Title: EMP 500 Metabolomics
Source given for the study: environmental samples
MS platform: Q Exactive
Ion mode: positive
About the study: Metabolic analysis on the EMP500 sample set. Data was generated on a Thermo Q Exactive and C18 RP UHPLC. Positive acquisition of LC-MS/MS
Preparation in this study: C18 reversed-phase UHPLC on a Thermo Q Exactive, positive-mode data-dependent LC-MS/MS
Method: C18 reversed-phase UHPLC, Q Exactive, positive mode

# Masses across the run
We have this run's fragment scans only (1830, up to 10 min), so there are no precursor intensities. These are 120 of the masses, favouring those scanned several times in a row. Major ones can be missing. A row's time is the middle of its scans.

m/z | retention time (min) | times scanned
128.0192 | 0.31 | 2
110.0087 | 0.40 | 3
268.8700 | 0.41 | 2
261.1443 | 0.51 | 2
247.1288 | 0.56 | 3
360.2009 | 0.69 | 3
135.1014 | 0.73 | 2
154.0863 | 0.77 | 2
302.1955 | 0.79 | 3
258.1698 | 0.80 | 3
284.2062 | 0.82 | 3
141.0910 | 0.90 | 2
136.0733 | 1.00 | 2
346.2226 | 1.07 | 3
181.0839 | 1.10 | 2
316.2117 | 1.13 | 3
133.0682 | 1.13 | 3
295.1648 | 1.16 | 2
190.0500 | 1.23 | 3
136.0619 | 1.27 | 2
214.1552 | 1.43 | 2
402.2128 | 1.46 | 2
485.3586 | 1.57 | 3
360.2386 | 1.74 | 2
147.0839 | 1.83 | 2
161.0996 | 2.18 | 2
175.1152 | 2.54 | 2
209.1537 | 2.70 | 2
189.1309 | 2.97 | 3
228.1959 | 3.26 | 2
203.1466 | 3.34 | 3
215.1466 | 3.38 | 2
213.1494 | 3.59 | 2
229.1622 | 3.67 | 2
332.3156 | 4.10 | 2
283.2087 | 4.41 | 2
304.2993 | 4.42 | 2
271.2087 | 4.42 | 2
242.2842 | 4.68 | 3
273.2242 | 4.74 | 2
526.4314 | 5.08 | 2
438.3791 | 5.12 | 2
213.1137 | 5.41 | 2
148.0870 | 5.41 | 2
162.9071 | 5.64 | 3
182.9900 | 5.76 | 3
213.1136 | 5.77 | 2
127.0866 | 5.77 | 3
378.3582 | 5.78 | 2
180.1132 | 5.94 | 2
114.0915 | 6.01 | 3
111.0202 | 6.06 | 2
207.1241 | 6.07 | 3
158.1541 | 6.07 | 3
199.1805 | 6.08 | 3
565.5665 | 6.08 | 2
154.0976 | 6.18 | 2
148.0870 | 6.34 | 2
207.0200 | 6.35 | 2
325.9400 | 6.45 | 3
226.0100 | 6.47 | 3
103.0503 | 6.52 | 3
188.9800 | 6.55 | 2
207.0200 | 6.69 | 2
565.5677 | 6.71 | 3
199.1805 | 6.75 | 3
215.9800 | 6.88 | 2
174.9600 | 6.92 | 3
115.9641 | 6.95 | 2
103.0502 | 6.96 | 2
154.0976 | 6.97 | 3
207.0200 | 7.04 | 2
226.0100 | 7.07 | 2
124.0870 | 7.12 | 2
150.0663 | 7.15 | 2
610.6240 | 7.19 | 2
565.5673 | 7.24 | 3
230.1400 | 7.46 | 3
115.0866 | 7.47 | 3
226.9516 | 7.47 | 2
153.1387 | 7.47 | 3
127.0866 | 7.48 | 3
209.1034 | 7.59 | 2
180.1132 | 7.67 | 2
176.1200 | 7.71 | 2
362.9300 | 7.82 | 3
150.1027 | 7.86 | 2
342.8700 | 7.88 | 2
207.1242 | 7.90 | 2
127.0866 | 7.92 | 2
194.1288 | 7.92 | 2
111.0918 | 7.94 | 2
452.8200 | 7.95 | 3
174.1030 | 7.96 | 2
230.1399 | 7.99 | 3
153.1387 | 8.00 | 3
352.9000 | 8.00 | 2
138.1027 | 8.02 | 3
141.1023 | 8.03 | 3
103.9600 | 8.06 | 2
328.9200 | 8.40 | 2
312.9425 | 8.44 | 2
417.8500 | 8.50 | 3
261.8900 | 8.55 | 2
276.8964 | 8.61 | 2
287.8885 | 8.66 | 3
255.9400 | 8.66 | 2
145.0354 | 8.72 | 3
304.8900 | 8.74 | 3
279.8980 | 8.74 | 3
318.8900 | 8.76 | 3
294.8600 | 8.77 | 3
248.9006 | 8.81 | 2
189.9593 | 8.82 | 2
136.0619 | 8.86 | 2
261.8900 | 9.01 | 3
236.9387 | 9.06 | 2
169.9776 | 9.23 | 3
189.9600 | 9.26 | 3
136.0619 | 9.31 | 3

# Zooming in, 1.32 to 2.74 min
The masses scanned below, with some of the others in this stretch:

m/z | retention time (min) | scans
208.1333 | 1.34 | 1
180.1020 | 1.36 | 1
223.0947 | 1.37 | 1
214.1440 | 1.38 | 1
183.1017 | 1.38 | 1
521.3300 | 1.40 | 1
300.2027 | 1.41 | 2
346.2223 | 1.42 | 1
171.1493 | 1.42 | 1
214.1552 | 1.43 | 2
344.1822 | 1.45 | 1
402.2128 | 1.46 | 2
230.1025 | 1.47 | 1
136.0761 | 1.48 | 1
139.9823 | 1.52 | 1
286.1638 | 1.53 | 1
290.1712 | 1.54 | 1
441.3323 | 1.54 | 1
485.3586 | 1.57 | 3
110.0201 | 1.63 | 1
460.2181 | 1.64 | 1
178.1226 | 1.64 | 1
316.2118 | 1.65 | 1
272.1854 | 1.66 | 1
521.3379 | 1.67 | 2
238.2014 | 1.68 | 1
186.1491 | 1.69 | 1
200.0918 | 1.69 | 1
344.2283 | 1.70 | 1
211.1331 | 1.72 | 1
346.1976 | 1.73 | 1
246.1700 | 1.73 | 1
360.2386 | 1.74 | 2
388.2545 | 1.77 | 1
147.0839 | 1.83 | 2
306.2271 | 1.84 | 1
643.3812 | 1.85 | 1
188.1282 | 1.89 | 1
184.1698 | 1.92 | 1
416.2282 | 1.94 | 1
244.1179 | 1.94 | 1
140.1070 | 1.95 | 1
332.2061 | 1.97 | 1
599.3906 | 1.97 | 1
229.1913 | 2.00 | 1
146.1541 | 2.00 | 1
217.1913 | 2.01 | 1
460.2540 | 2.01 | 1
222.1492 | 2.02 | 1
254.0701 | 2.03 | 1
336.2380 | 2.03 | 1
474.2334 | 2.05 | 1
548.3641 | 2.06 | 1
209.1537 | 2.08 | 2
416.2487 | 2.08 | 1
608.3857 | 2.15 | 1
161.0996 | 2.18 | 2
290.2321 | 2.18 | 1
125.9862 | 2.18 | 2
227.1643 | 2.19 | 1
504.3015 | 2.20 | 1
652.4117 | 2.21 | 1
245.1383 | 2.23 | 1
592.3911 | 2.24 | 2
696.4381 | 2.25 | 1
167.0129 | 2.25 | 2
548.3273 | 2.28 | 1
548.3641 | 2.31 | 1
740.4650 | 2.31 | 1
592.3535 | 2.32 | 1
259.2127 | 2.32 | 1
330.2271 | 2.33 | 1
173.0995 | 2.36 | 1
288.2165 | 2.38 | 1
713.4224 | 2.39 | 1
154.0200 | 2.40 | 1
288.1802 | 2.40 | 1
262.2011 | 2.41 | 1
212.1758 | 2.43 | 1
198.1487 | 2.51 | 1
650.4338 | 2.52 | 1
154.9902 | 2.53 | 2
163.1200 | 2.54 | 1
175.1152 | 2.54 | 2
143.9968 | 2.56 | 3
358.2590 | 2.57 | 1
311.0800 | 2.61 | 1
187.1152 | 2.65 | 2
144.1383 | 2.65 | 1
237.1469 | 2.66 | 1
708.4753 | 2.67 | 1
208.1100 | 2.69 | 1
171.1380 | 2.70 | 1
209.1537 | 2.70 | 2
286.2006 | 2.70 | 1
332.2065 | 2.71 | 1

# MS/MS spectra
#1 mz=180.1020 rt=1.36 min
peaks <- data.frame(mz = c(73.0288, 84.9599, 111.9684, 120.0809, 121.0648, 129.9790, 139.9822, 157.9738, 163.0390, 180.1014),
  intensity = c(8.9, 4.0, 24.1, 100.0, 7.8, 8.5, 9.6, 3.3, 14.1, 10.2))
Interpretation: Tentatively Methyl l-phenylalaninate, COC(=O)C(N)Cc1ccccc1 (C10H13NO2, [M+H]+).
Fragment ions: 73.0288: C3H5O2+ (loss of C7H9N); 120.0809: C8H10N+ (loss of C2H4O2); 121.0648: C8H9O+ (loss of C2H5NO); 180.1014: precursor
Chance of each structure for C10H13NO2 [M+H]+: 0.69 Methyl l-phenylalaninate, COC(=O)C(N)Cc1ccccc1; 0.31 none of these

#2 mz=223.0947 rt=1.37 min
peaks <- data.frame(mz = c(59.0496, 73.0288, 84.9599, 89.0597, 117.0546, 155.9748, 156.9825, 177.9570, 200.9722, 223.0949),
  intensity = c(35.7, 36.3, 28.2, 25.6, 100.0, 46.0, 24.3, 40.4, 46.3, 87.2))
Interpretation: Ion formula probably C10H16NaO4+. Another ion of the same compound would help confirm this.

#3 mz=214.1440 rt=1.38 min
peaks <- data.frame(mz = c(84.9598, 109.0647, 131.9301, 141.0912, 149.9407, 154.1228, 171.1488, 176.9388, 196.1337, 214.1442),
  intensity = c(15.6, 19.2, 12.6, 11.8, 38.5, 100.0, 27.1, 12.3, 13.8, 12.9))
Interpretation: Composition C11H20NO3+; not identified further.
Fragment ions: 109.0647: C7H9O+ (loss of C4H11NO2); 141.0912: C8H13O2+ (loss of C3H7NO); 154.1228: C9H16NO+ (loss of C2H4O2); 196.1337: C11H18NO2+ (loss of H2O); 214.1442: precursor

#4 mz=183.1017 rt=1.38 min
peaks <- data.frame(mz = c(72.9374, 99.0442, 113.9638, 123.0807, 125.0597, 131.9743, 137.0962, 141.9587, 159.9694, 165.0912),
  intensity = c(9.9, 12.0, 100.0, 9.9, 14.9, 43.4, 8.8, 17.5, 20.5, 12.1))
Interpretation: Reads as inorganic or metal-containing ion.

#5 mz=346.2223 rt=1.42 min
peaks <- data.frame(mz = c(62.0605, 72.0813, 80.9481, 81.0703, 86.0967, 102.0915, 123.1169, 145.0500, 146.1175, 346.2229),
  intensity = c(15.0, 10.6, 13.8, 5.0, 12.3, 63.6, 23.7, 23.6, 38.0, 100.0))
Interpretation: Ion formula probably C17H32NO6+.
Fragment ions: 62.0605: C2H8NO+; 72.0813: C4H10N+; 81.0703: C6H9+; 86.0967: C5H12N+; 102.0915: C5H12NO+; 123.1169: C9H15+; 145.0500: C6H9O4+; 146.1175: C7H16NO2+; 346.2229: precursor

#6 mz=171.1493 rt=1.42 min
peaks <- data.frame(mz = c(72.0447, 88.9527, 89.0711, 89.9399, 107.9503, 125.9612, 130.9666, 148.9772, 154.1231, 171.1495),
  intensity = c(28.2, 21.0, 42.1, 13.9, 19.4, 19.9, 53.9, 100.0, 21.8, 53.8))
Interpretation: Ion formula probably C9H19N2O+. Some main peaks are unassigned, so the spectrum may be mixed.

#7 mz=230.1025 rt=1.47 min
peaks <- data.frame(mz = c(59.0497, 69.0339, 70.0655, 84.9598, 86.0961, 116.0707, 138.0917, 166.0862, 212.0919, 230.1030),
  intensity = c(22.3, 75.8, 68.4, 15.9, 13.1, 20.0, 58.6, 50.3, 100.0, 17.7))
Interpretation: Ion C10H16NO5+, likely [M+H]+ of C10H15NO5; structure open. Likely class: Carboxylic acids and derivatives.
Fragment ions: 59.0497: C3H7O+ (loss of C7H9NO4); 69.0339: C4H5O+ (loss of C6H11NO4); 70.0655: C4H8N+ (loss of C6H8O5); 86.0961: C5H12N+ (loss of C5H4O5); 116.0707: C5H10NO2+ (loss of C5H6O3); 138.0917: C8H12NO+ (loss of C2H4O4); 166.0862: C9H12NO2+ (loss of CH2O2 + H2O); 212.0919: C10H14NO4+ (loss of H2O); 230.1030: precursor
Chance of each structure for C10H15NO5 [M+H]+: 0.11 1-[(3R)-3-carboxybutanoyl]pyrrolidine-2-carboxylic acid, CC(CC(=O)N1CCCC1C(=O)O)C(=O)O; 0.10 CC(CC(=O)O)C(=O)N1CCCC1C(=O)O; 0.79 none of these

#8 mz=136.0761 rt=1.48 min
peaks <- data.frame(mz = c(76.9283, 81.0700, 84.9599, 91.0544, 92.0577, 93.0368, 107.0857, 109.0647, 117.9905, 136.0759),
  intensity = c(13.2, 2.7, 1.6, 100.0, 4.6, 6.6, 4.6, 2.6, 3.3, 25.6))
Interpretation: Composition C8H10NO+; not identified further. Likely class: Benzene and substituted derivatives.
Fragment ions: 91.0544: C7H7+ (loss of CH3NO); 136.0759: precursor

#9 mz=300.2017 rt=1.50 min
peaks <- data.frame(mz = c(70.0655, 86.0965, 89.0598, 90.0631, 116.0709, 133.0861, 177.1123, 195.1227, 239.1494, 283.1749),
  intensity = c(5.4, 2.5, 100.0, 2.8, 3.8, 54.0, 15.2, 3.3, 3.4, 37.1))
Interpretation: Hexaethylene glycol, OCCOCCOCCOCCOCCOCCO; C12H26O7, [M+NH4]+. No standard was run. Likely class: Organooxygen compounds.
Fragment ions: 89.0598: C4H9O2+ (*CCOCCO); 133.0861: C6H13O3+ (*CCOCCOCCO); 283.1749: C12H27O7+ (loss of NH3)
Chance of each structure for C12H26O7 [M+NH4]+: 0.93 Hexaethylene glycol, OCCOCCOCCOCCOCCOCCO; 0.07 none of these

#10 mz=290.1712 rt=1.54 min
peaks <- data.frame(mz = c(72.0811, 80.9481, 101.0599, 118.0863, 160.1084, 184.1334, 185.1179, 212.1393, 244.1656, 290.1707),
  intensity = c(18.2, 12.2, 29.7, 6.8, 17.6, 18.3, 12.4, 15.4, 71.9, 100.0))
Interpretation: Ion formula probably C12H24N3O5+.
Fragment ions: 72.0811: C4H10N+; 101.0599: C5H9O2+ (loss of C7H15N3O3); 118.0863: C5H12NO2+ (loss of C7H12N2O3); 160.1084: C6H14N3O2+ (loss of C6H10O3); 184.1334: C10H18NO2+ (loss of C2H6N2O3); 185.1179: C10H17O3+ (loss of C2H7N3O2); 212.1393: C10H18N3O2+ (loss of C2H6O3); 244.1656: C11H22N3O3+ (loss of CH2O2); 290.1707: precursor
Chance of each structure for C12H23N3O5 [M+H]+: 0.13 Thr-Ala-Val, CC(NC(=O)C(N)C(C)O)C(=O)NC(C(=O)O)C(C)C; 0.87 none of these

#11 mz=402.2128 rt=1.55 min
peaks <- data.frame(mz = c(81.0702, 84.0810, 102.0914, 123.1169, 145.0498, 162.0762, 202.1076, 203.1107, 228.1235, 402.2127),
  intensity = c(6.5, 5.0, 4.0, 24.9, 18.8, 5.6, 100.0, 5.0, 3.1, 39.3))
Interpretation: Ion C19H32NO8+, likely [M+H]+ of C19H31NO8; structure open. Likely class: Carboxylic acids and derivatives.
Fragment ions: 81.0702: C6H9+; 84.0810: C5H10N+; 102.0914: C5H12NO+; 123.1169: C9H15+; 145.0498: C6H9O4+; 162.0762: C6H12NO4+; 202.1076: C9H16NO4+; 402.2127: precursor
Chance of each structure for C19H31NO8 [M+H]+: 0.22 CC1(C)CC(OC(=O)CCC(=O)O)CC(C)(C)N1CCOC(=O)CCC(=O)O (in silico); 0.78 none of these

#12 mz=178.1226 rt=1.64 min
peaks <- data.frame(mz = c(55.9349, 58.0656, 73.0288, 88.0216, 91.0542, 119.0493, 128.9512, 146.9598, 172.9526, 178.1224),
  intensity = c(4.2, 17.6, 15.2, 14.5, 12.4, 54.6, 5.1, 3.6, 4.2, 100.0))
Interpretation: Composition C11H16NO+; not identified further.
Fragment ions: 58.0656: C3H8N+ (loss of C8H8O); 91.0542: C7H7+ (loss of C4H9NO); 119.0493: C8H7O+ (loss of C3H9N); 178.1224: precursor
Chance of each structure for C11H16NO [M]+: 0.40 trimethyl(phenacyl)azanium, C[N+](C)(C)CC(=O)c1ccccc1; 0.14 (2-formylphenyl)methyl-trimethylazanium, C[N+](C)(C)Cc1ccccc1C=O; 0.10 (3-formylphenyl)methyl-trimethylazanium, C[N+](C)(C)Cc1cccc(C=O)c1; 0.03 (4-formylphenyl)methyl-trimethylazanium, C[N+](C)(C)Cc1ccc(C=O)cc1; 0.33 none of these

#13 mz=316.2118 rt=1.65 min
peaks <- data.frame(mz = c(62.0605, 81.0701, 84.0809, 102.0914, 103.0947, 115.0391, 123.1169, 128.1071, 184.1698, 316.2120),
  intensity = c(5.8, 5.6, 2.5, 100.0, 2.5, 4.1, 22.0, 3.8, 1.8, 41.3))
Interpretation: Ion C16H30NO5+, likely [M+H]+ of C16H29NO5; structure open. Likely class: Fatty Acyls.
Fragment ions: 62.0605: C2H8NO+; 81.0701: C6H9+; 102.0914: C5H12NO+; 115.0391: C5H7O3+; 123.1169: C9H15+ (loss of C7H15NO5); 316.2120: precursor
Chance of each structure for C16H29NO5 [M+H]+: 0.11 COC(=O)CCC(=O)OCCN1C(C)(C)CC(O)CC1(C)C; 0.03 CC1(C)CC(OC(=O)CCCC(=O)O)CC(C)(C)N1CCO (in silico); 0.03 COC(=O)CCC(=O)OC1CC(C)(C)N(CCO)C(C)(C)C1 (in silico); 0.83 none of these

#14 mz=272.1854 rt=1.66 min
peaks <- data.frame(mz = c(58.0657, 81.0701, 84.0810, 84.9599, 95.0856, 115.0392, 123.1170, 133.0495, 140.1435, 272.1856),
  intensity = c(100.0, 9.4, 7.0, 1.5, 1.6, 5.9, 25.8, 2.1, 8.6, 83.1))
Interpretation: Composition C14H26NO4+; not identified further. Likely class: Fatty Acyls.
Fragment ions: 58.0657: C3H8N+; 81.0701: C6H9+ (loss of C8H17NO4); 84.0810: C5H10N+ (loss of C9H16O4); 115.0392: C5H7O3+ (loss of C9H19NO); 123.1170: C9H15+ (loss of C5H11NO4); 140.1435: C9H18N+ (loss of C5H8O4); 272.1856: precursor

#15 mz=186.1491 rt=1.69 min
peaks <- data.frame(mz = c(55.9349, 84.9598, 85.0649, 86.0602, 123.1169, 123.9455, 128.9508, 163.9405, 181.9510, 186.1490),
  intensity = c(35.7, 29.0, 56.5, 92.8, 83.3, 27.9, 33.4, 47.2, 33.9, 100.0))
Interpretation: Composition C10H20NO2+; not identified further.
Fragment ions: 85.0649: C5H9O+ (loss of C5H11NO); 86.0602: C4H8NO+ (loss of C6H12O); 123.1169: C9H15+ (loss of CH5NO2); 186.1490: precursor

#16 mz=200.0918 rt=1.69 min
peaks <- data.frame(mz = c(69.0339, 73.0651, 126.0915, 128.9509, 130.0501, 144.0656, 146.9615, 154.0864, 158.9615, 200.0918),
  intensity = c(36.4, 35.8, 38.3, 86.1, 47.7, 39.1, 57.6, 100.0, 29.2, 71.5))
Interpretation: Composition C9H14NO4+; not identified further.
Fragment ions: 69.0339: C4H5O+ (loss of C5H9NO3); 73.0651: C4H9O+ (loss of C5H5NO3); 126.0915: C7H12NO+ (loss of C2H2O3); 130.0501: C5H8NO3+ (loss of C4H6O); 144.0656: C6H10NO3+ (loss of C3H4O); 154.0864: C8H12NO2+ (loss of CH2O2); 200.0918: precursor

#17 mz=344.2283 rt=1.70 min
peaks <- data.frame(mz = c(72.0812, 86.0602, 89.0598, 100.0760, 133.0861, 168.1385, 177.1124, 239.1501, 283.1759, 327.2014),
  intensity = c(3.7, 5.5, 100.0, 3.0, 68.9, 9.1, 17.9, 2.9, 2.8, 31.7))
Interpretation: heptaethylene glycol, OCCOCCOCCOCCOCCOCCOCCO; C14H30O8, [M+NH4]+. No standard was run. Likely class: Organooxygen compounds.
Fragment ions: 89.0598: C4H9O2+ (*CCOCCO); 133.0861: C6H13O3+ (*CCOCCOCCO); 168.1385: C10H18NO+; 177.1124: C8H17O4+ (*CCOCCOCCOCCO); 327.2014: C14H31O8+ (loss of NH3)
Chance of each structure for C14H30O8 [M+NH4]+: 0.96 heptaethylene glycol, OCCOCCOCCOCCOCCOCCOCCO; 0.04 none of these

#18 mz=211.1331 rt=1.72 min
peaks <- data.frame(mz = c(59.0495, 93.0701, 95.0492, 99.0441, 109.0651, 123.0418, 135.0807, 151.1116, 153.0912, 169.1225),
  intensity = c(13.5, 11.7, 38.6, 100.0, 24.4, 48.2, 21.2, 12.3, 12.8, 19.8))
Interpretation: Composition C12H19O3+; not identified further.
Fragment ions: 59.0495: C3H7O+ (loss of C9H12O2); 93.0701: C7H9+ (loss of C5H10O3); 95.0492: C6H7O+ (loss of C6H12O2); 99.0441: C5H7O2+ (loss of C7H12O); 109.0651: C7H9O+ (loss of C5H10O2); 135.0807: C9H11O+ (loss of C3H8O2); 151.1116: C10H15O+ (loss of C2H4O2); 153.0912: C9H13O2+ (loss of C3H6O); 169.1225: C10H17O2+ (loss of C2H2O)

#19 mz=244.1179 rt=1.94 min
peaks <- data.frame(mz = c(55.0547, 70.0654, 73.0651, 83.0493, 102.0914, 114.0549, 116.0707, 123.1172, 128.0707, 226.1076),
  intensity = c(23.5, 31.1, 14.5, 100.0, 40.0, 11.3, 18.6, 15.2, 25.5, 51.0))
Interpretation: Ion C11H18NO5+, likely [M+H]+ of C11H17NO5; structure open. Likely class: Carboxylic acids and derivatives.
Fragment ions: 55.0547: C4H7+ (loss of C7H11NO5); 70.0654: C4H8N+ (loss of C7H10O5); 73.0651: C4H9O+ (loss of C7H9NO4); 83.0493: C5H7O+ (loss of C6H11NO4); 102.0914: C5H12NO+ (loss of C6H6O4); 114.0549: C5H8NO2+ (loss of C6H10O3); 116.0707: C5H10NO2+ (loss of C6H8O3); 123.1172: C9H15+ (loss of C2H3NO5); 128.0707: C6H10NO2+ (loss of C5H8O3); 226.1076: C11H16NO4+ (loss of H2O)

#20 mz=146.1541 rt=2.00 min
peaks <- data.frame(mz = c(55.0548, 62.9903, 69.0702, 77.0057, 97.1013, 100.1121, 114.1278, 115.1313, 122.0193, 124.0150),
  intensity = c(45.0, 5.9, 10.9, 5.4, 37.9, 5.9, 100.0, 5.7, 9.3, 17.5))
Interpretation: Ion C8H20NO+, likely [M+H]+ of C8H19NO; structure open.
Fragment ions: 55.0548: C4H7+; 69.0702: C5H9+; 97.1013: C7H13+; 100.1121: C6H14N+ (loss of C2H6O); 114.1278: C7H16N+ (loss of CH4O)

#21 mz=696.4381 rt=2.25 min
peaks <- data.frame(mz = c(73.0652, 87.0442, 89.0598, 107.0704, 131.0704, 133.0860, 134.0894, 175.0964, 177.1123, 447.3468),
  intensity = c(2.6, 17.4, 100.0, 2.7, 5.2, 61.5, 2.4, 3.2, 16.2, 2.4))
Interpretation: Likely HO-PEG15-OH, OCCOCCOCCOCCOCCOCCOCCOCCOCCOCCOCCOCCOCCOCCOCCO (C30H62O16, [M+NH4]+). Likely class: Organooxygen compounds.
Fragment ions: 87.0442: C4H7O2+; 89.0598: C4H9O2+ (*CCOCCO); 131.0704: C6H11O3+; 133.0860: C6H13O3+ (*CCOCCOCCO); 177.1123: C8H17O4+ (*CCOCCOCCOCCO)
Chance of each structure for C30H62O16 [M+NH4]+: 0.89 HO-PEG15-OH, OCCOCCOCCOCCOCCOCCOCCOCCOCCOCCOCCOCCOCCOCCOCCO; 0.11 none of these

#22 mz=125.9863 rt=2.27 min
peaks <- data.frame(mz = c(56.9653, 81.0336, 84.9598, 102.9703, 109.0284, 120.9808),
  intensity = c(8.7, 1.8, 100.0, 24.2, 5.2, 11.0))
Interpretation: Probably not a sample metabolite as such: calcium adduct ion, CaC3H4NO2+.

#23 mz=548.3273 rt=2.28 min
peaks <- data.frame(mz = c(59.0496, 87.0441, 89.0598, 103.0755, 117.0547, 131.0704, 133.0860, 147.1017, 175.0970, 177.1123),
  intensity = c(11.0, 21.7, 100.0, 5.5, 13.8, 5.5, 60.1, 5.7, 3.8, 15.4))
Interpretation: Ion C23H50NO13+, likely [M+NH4]+ of C23H46O13; structure open. Likely class: Carboxylic acids and derivatives.
Fragment ions: 59.0496: C3H7O+; 87.0441: C4H7O2+; 89.0598: C4H9O2+; 103.0755: C5H11O2+; 117.0547: C5H9O3+; 131.0704: C6H11O3+; 133.0860: C6H13O3+; 147.1017: C7H15O3+; 177.1123: C8H17O4+
Chance of each structure for C23H46O13 [M+NH4]+: 0.20 O=C(O)CCOCCOCCOCCOCCOCCOCCOCCOCCOCCOCCO; 0.12 COC(=O)COCCOCCOCCOCCOCCOCCOCCOCCOCCOCCO; 0.11 O=COCCOCCOCCOCCOCCOCCOCCOCCOCCOCCOCCO (in silico); 0.57 none of these

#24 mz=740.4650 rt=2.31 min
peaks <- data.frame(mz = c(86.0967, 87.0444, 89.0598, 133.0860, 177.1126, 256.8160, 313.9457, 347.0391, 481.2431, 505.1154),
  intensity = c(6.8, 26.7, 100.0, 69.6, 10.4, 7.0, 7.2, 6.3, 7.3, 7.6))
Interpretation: Likely HO-PEG16-OH, OCCOCCOCCOCCOCCOCCOCCOCCOCCOCCOCCOCCOCCOCCOCCOCCO (C32H66O17, [M+NH4]+). Likely class: Organooxygen compounds.
Fragment ions: 87.0444: C4H7O2+; 89.0598: C4H9O2+ (*CCOCCO); 133.0860: C6H13O3+ (*CCOCCOCCO); 177.1126: C8H17O4+ (*CCOCCOCCOCCO)
Chance of each structure for C32H66O17 [M+NH4]+: 0.82 HO-PEG16-OH, OCCOCCOCCOCCOCCOCCOCCOCCOCCOCCOCCOCCOCCOCCOCCOCCO; 0.18 none of these

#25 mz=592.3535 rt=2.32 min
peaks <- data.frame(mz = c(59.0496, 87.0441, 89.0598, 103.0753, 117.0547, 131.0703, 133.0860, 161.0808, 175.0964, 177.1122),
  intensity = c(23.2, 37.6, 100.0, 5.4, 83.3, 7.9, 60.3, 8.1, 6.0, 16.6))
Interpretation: Likely COC(=O)COCCOCCOCCOCCOCCOCCOCCOCCOCCOCCOCCO (C25H50O14, [M+NH4]+). Likely class: Carboxylic acids and derivatives.
Fragment ions: 59.0496: C3H7O+; 87.0441: C4H7O2+; 89.0598: C4H9O2+ (*CCOCCO); 103.0753: C5H11O2+; 117.0547: C5H9O3+; 131.0703: C6H11O3+; 133.0860: C6H13O3+ (*CCOCCOCCO); 161.0808: C7H13O4+; 175.0964: C8H15O4+; 177.1122: C8H17O4+ (*CCOCCOCCOCCO)
Chance of each structure for C25H50O14 [M+NH4]+: 0.72 COC(=O)COCCOCCOCCOCCOCCOCCOCCOCCOCCOCCOCCO; 0.28 none of these

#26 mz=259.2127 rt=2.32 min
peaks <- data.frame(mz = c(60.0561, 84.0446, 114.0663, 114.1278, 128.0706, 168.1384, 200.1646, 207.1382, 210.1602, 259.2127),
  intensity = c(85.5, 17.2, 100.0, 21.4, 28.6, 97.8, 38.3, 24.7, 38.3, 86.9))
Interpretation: Composition C12H27N4O2+; not identified further. Likely class: Carboxylic acids and derivatives.
Fragment ions: 84.0446: C4H6NO+ (loss of C8H21N3O); 114.0663: C4H8N3O+ (loss of C8H19NO); 114.1278: C7H16N+ (loss of C5H11N3O2); 128.0706: C6H10NO2+ (loss of C6H17N3); 168.1384: C10H18NO+ (loss of C2H9N3O); 200.1646: C11H22NO2+ (loss of CH5N3); 210.1602: C11H20N3O+; 259.2127: precursor

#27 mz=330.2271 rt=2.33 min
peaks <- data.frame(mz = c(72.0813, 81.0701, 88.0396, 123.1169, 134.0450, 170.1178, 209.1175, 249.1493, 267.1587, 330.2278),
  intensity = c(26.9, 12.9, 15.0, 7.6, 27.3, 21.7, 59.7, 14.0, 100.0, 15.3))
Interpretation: Composition C17H32NO5+; not identified further. This scan alone may not settle the call.
Fragment ions: 72.0813: C4H10N+; 81.0701: C6H9+; 88.0396: C3H6NO2+; 123.1169: C9H15+; 134.0450: C4H8NO4+ (loss of C13H24O); 170.1178: C9H16NO2+ (loss of C8H16O3); 249.1493: C15H21O3+; 267.1587: C15H23O4+; 330.2278: precursor

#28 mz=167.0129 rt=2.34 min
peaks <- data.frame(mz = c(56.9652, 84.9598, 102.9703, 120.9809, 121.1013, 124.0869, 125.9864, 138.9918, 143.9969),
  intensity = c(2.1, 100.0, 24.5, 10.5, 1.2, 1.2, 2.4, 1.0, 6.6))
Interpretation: Reads as inorganic or metal-containing ion.

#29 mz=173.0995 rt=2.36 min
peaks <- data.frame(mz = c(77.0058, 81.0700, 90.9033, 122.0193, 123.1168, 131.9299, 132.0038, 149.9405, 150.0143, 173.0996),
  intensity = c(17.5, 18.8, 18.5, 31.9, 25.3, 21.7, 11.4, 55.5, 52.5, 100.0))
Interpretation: Ion formula probably C9H17OS+. This scan alone may not settle the call. Some main peaks are unassigned, so the spectrum may be mixed.

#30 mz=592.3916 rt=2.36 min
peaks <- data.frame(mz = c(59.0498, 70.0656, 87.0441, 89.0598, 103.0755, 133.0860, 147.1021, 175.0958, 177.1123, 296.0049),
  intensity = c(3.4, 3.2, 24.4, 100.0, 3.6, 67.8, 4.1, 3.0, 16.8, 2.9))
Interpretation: Ion C26H58NO13+, likely [M+NH4]+ of C26H54O13; structure open. Likely class: Organooxygen compounds.
Fragment ions: 87.0441: C4H7O2+; 89.0598: C4H9O2+; 133.0860: C6H13O3+; 147.1021: C7H15O3+; 177.1123: C8H17O4+
Chance of each structure for C26H54O13 [M+NH4]+: 0.16 CCOCCOCCOCCOCCOCCOCCOCCOCCOCCOCCOCCOCCO; 0.09 OCCOCCOCCOCCOCCOCCCCOCCOCCOCCOCCOCCOCCO; 0.75 none of these

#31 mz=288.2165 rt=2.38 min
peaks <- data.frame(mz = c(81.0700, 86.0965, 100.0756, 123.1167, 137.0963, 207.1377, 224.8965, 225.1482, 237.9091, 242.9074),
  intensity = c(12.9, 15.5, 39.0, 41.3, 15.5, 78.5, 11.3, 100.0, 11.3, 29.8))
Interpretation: Ion formula probably C15H30NO4+.
Fragment ions: 81.0700: C6H9+; 123.1167: C9H15+ (loss of C6H15NO4); 137.0963: C9H13O+; 207.1377: C13H19O2+; 225.1482: C13H21O3+

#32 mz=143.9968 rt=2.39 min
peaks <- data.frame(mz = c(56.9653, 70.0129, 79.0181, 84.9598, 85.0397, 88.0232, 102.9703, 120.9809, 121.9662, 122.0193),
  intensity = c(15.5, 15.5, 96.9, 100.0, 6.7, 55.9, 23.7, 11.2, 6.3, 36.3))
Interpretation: Small ions: 79.0181 C5H3O+. No confident formula. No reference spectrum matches.

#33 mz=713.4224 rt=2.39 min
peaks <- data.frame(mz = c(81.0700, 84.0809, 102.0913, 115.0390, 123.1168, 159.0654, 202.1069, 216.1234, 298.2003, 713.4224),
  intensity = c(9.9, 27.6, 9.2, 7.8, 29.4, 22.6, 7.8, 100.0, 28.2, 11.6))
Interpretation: Ion formula probably C36H61N2O12+.
Fragment ions: 81.0700: C6H9+; 84.0809: C5H10N+; 102.0913: C5H12NO+; 115.0390: C5H7O3+; 123.1168: C9H15+; 159.0654: C7H11O4+; 202.1069: C9H16NO4+; 216.1234: C10H18NO4+; 298.2003: C16H28NO4+; 713.4224: precursor

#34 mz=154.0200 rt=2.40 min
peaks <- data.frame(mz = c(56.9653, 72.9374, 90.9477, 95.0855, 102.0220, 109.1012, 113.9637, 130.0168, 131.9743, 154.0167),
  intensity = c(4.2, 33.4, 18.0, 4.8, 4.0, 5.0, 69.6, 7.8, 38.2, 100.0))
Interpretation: Reads as inorganic or metal-containing ion.

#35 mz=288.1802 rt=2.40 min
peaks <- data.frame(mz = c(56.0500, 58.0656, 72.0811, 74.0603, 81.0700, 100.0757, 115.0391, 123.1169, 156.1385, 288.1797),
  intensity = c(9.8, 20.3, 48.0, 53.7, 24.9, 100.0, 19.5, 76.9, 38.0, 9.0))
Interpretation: Likely COC(=O)CCC(=O)OC1CC(C)(C)N(O)C(C)(C)C1 (C14H25NO5, [M+H]+).
Fragment ions: 56.0500: C3H6N+; 58.0656: C3H8N+; 72.0811: C4H10N+; 74.0603: C3H8NO+; 81.0700: C6H9+; 100.0757: C5H10NO+ (loss of C9H16O4); 115.0391: C5H7O3+ (*C(=O)CCC(=O)OC); 123.1169: C9H15+ (loss of C5H11NO5); 156.1385: C9H18NO+ (*C1CC(C)(C)N(O)C(C)(C)C1); 288.1797: precursor
Chance of each structure for C14H25NO5 [M+H]+: 0.73 COC(=O)CCC(=O)OC1CC(C)(C)N(O)C(C)(C)C1; 0.27 none of these

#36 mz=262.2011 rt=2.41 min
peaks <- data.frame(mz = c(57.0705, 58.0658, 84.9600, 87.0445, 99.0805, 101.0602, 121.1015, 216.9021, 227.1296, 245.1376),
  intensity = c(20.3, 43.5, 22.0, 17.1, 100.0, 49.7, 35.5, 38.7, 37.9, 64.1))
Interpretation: Ion C13H28NO4+, likely [M+H]+ of C13H27NO4; structure open.
Fragment ions: 57.0705: C4H9+; 58.0658: C3H8N+; 87.0445: C4H7O2+ (loss of C9H21NO2); 99.0805: C6H11O+ (loss of C7H17NO3); 101.0602: C5H9O2+ (loss of C8H19NO2); 121.1015: C9H13+

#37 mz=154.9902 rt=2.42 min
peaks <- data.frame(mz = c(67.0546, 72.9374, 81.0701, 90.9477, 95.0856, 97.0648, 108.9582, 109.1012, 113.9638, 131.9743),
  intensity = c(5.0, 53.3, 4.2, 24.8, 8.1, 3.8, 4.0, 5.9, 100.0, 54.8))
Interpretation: Reads as inorganic or metal-containing ion.

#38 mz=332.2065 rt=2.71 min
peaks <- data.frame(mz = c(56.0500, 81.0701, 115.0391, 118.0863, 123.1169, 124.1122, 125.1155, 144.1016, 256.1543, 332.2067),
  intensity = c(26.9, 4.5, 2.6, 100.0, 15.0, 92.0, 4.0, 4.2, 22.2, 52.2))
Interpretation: Ion formula probably C16H30NO6+.
Fragment ions: 56.0500: C3H6N+; 81.0701: C6H9+; 118.0863: C5H12NO2+; 123.1169: C9H15+; 124.1122: C8H14N+; 144.1016: C7H14NO2+ (loss of C9H16O4); 256.1543: C13H22NO4+ (loss of C3H8O2); 332.2067: precursor

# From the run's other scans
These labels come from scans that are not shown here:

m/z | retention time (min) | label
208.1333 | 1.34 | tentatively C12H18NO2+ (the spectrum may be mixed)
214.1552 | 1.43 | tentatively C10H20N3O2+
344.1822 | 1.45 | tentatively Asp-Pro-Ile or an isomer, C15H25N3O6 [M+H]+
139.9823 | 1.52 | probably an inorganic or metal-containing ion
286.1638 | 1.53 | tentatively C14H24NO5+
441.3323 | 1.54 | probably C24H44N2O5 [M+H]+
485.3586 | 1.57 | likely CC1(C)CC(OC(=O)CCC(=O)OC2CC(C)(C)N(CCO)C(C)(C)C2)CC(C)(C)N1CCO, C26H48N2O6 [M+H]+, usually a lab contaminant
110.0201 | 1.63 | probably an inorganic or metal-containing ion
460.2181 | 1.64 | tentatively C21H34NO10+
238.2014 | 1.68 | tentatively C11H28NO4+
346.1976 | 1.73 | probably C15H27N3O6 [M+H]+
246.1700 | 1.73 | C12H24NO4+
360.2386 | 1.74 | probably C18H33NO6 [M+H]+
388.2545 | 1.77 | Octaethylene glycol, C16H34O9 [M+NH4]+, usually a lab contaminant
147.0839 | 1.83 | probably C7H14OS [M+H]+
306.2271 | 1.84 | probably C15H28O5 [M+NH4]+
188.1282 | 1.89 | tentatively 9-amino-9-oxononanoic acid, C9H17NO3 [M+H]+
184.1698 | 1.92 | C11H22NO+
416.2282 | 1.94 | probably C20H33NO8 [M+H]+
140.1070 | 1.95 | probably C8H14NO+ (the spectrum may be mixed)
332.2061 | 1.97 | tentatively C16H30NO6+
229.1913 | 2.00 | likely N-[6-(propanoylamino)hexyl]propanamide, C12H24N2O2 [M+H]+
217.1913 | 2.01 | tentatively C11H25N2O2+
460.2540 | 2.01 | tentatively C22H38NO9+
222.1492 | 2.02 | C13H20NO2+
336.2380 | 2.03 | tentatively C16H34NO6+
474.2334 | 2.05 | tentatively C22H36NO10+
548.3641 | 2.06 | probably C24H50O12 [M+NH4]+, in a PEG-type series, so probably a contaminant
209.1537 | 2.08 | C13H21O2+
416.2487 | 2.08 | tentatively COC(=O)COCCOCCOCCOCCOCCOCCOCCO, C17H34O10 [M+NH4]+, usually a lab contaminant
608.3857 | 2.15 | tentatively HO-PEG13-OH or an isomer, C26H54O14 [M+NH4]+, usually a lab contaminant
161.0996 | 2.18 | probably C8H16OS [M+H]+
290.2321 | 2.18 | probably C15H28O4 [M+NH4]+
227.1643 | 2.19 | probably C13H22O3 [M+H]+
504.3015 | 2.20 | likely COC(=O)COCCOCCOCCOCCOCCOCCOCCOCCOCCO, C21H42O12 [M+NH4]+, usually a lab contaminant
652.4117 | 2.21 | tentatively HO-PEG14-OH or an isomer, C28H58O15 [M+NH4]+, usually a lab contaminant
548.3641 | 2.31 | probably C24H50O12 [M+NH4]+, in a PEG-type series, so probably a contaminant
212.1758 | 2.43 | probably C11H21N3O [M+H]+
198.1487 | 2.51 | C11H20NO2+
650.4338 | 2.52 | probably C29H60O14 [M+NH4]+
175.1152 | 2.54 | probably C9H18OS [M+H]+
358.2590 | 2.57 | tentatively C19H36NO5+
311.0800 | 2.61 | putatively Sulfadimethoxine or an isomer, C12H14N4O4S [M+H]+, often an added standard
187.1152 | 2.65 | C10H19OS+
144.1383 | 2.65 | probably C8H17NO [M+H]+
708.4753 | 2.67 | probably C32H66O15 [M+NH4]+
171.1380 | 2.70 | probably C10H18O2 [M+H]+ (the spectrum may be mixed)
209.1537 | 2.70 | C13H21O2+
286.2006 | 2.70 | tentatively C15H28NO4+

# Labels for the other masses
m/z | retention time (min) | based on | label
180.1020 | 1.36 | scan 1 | tentatively Methyl l-phenylalaninate, C10H13NO2 [M+H]+
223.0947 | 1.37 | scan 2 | tentatively C10H16NaO4+
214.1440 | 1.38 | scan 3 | C11H20NO3+
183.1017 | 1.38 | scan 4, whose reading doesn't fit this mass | no label
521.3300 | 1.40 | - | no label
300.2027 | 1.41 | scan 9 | Hexaethylene glycol, C12H26O7 [M+NH4]+, usually a lab contaminant
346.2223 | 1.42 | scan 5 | tentatively C17H32NO6+
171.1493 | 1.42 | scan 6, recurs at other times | tentatively C9H19N2O+ (the spectrum may be mixed) (perhaps background, or a peak's tail)
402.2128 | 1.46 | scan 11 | probably C19H31NO8 [M+H]+
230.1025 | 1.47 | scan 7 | probably C10H15NO5 [M+H]+
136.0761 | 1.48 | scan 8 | C8H10NO+
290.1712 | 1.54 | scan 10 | tentatively C12H24N3O5+
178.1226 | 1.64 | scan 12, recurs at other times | C11H16NO+ (perhaps background, or a peak's tail)
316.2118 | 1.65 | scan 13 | probably C16H29NO5 [M+H]+
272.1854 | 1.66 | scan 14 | C14H26NO4+
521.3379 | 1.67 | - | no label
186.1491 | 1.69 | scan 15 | C10H20NO2+
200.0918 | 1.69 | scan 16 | C9H14NO4+
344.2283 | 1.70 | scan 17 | heptaethylene glycol, C14H30O8 [M+NH4]+, usually a lab contaminant
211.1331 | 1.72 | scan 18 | C12H19O3+
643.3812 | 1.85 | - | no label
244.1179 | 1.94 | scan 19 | probably C11H17NO5 [M+H]+
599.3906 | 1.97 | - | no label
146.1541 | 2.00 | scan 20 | probably C8H19NO [M+H]+
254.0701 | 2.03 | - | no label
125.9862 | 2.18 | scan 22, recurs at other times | probably a calcium adduct ion (perhaps background, or a peak's tail)
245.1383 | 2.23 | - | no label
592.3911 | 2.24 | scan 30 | probably C26H54O13 [M+NH4]+, in a PEG-type series, so probably a contaminant
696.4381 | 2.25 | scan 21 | likely HO-PEG15-OH, C30H62O16 [M+NH4]+, usually a lab contaminant
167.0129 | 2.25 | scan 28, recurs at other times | probably an inorganic or metal-containing ion (perhaps background, or a peak's tail)
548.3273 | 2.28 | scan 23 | probably C23H46O13 [M+NH4]+
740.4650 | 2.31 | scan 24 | likely HO-PEG16-OH, C32H66O17 [M+NH4]+, usually a lab contaminant
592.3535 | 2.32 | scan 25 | likely COC(=O)COCCOCCOCCOCCOCCOCCOCCOCCOCCOCCOCCO, C25H50O14 [M+NH4]+, usually a lab contaminant
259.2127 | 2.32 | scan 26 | C12H27N4O2+
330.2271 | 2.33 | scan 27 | probably C17H32NO5+
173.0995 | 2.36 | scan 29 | tentatively C9H17OS+ (the spectrum may be mixed)
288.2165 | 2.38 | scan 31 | tentatively C15H30NO4+
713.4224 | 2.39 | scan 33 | tentatively C36H61N2O12+
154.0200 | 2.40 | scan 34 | probably an inorganic or metal-containing ion
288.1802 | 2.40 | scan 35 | likely COC(=O)CCC(=O)OC1CC(C)(C)N(O)C(C)(C)C1, C14H25NO5 [M+H]+, usually a lab contaminant
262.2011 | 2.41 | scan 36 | probably C13H27NO4 [M+H]+
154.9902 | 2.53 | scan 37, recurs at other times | probably an inorganic or metal-containing ion (perhaps background, or a peak's tail)
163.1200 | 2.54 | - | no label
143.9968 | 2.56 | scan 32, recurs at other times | no label (perhaps background, or a peak's tail)
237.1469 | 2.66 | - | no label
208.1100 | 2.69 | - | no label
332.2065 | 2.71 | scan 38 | tentatively C16H30NO6+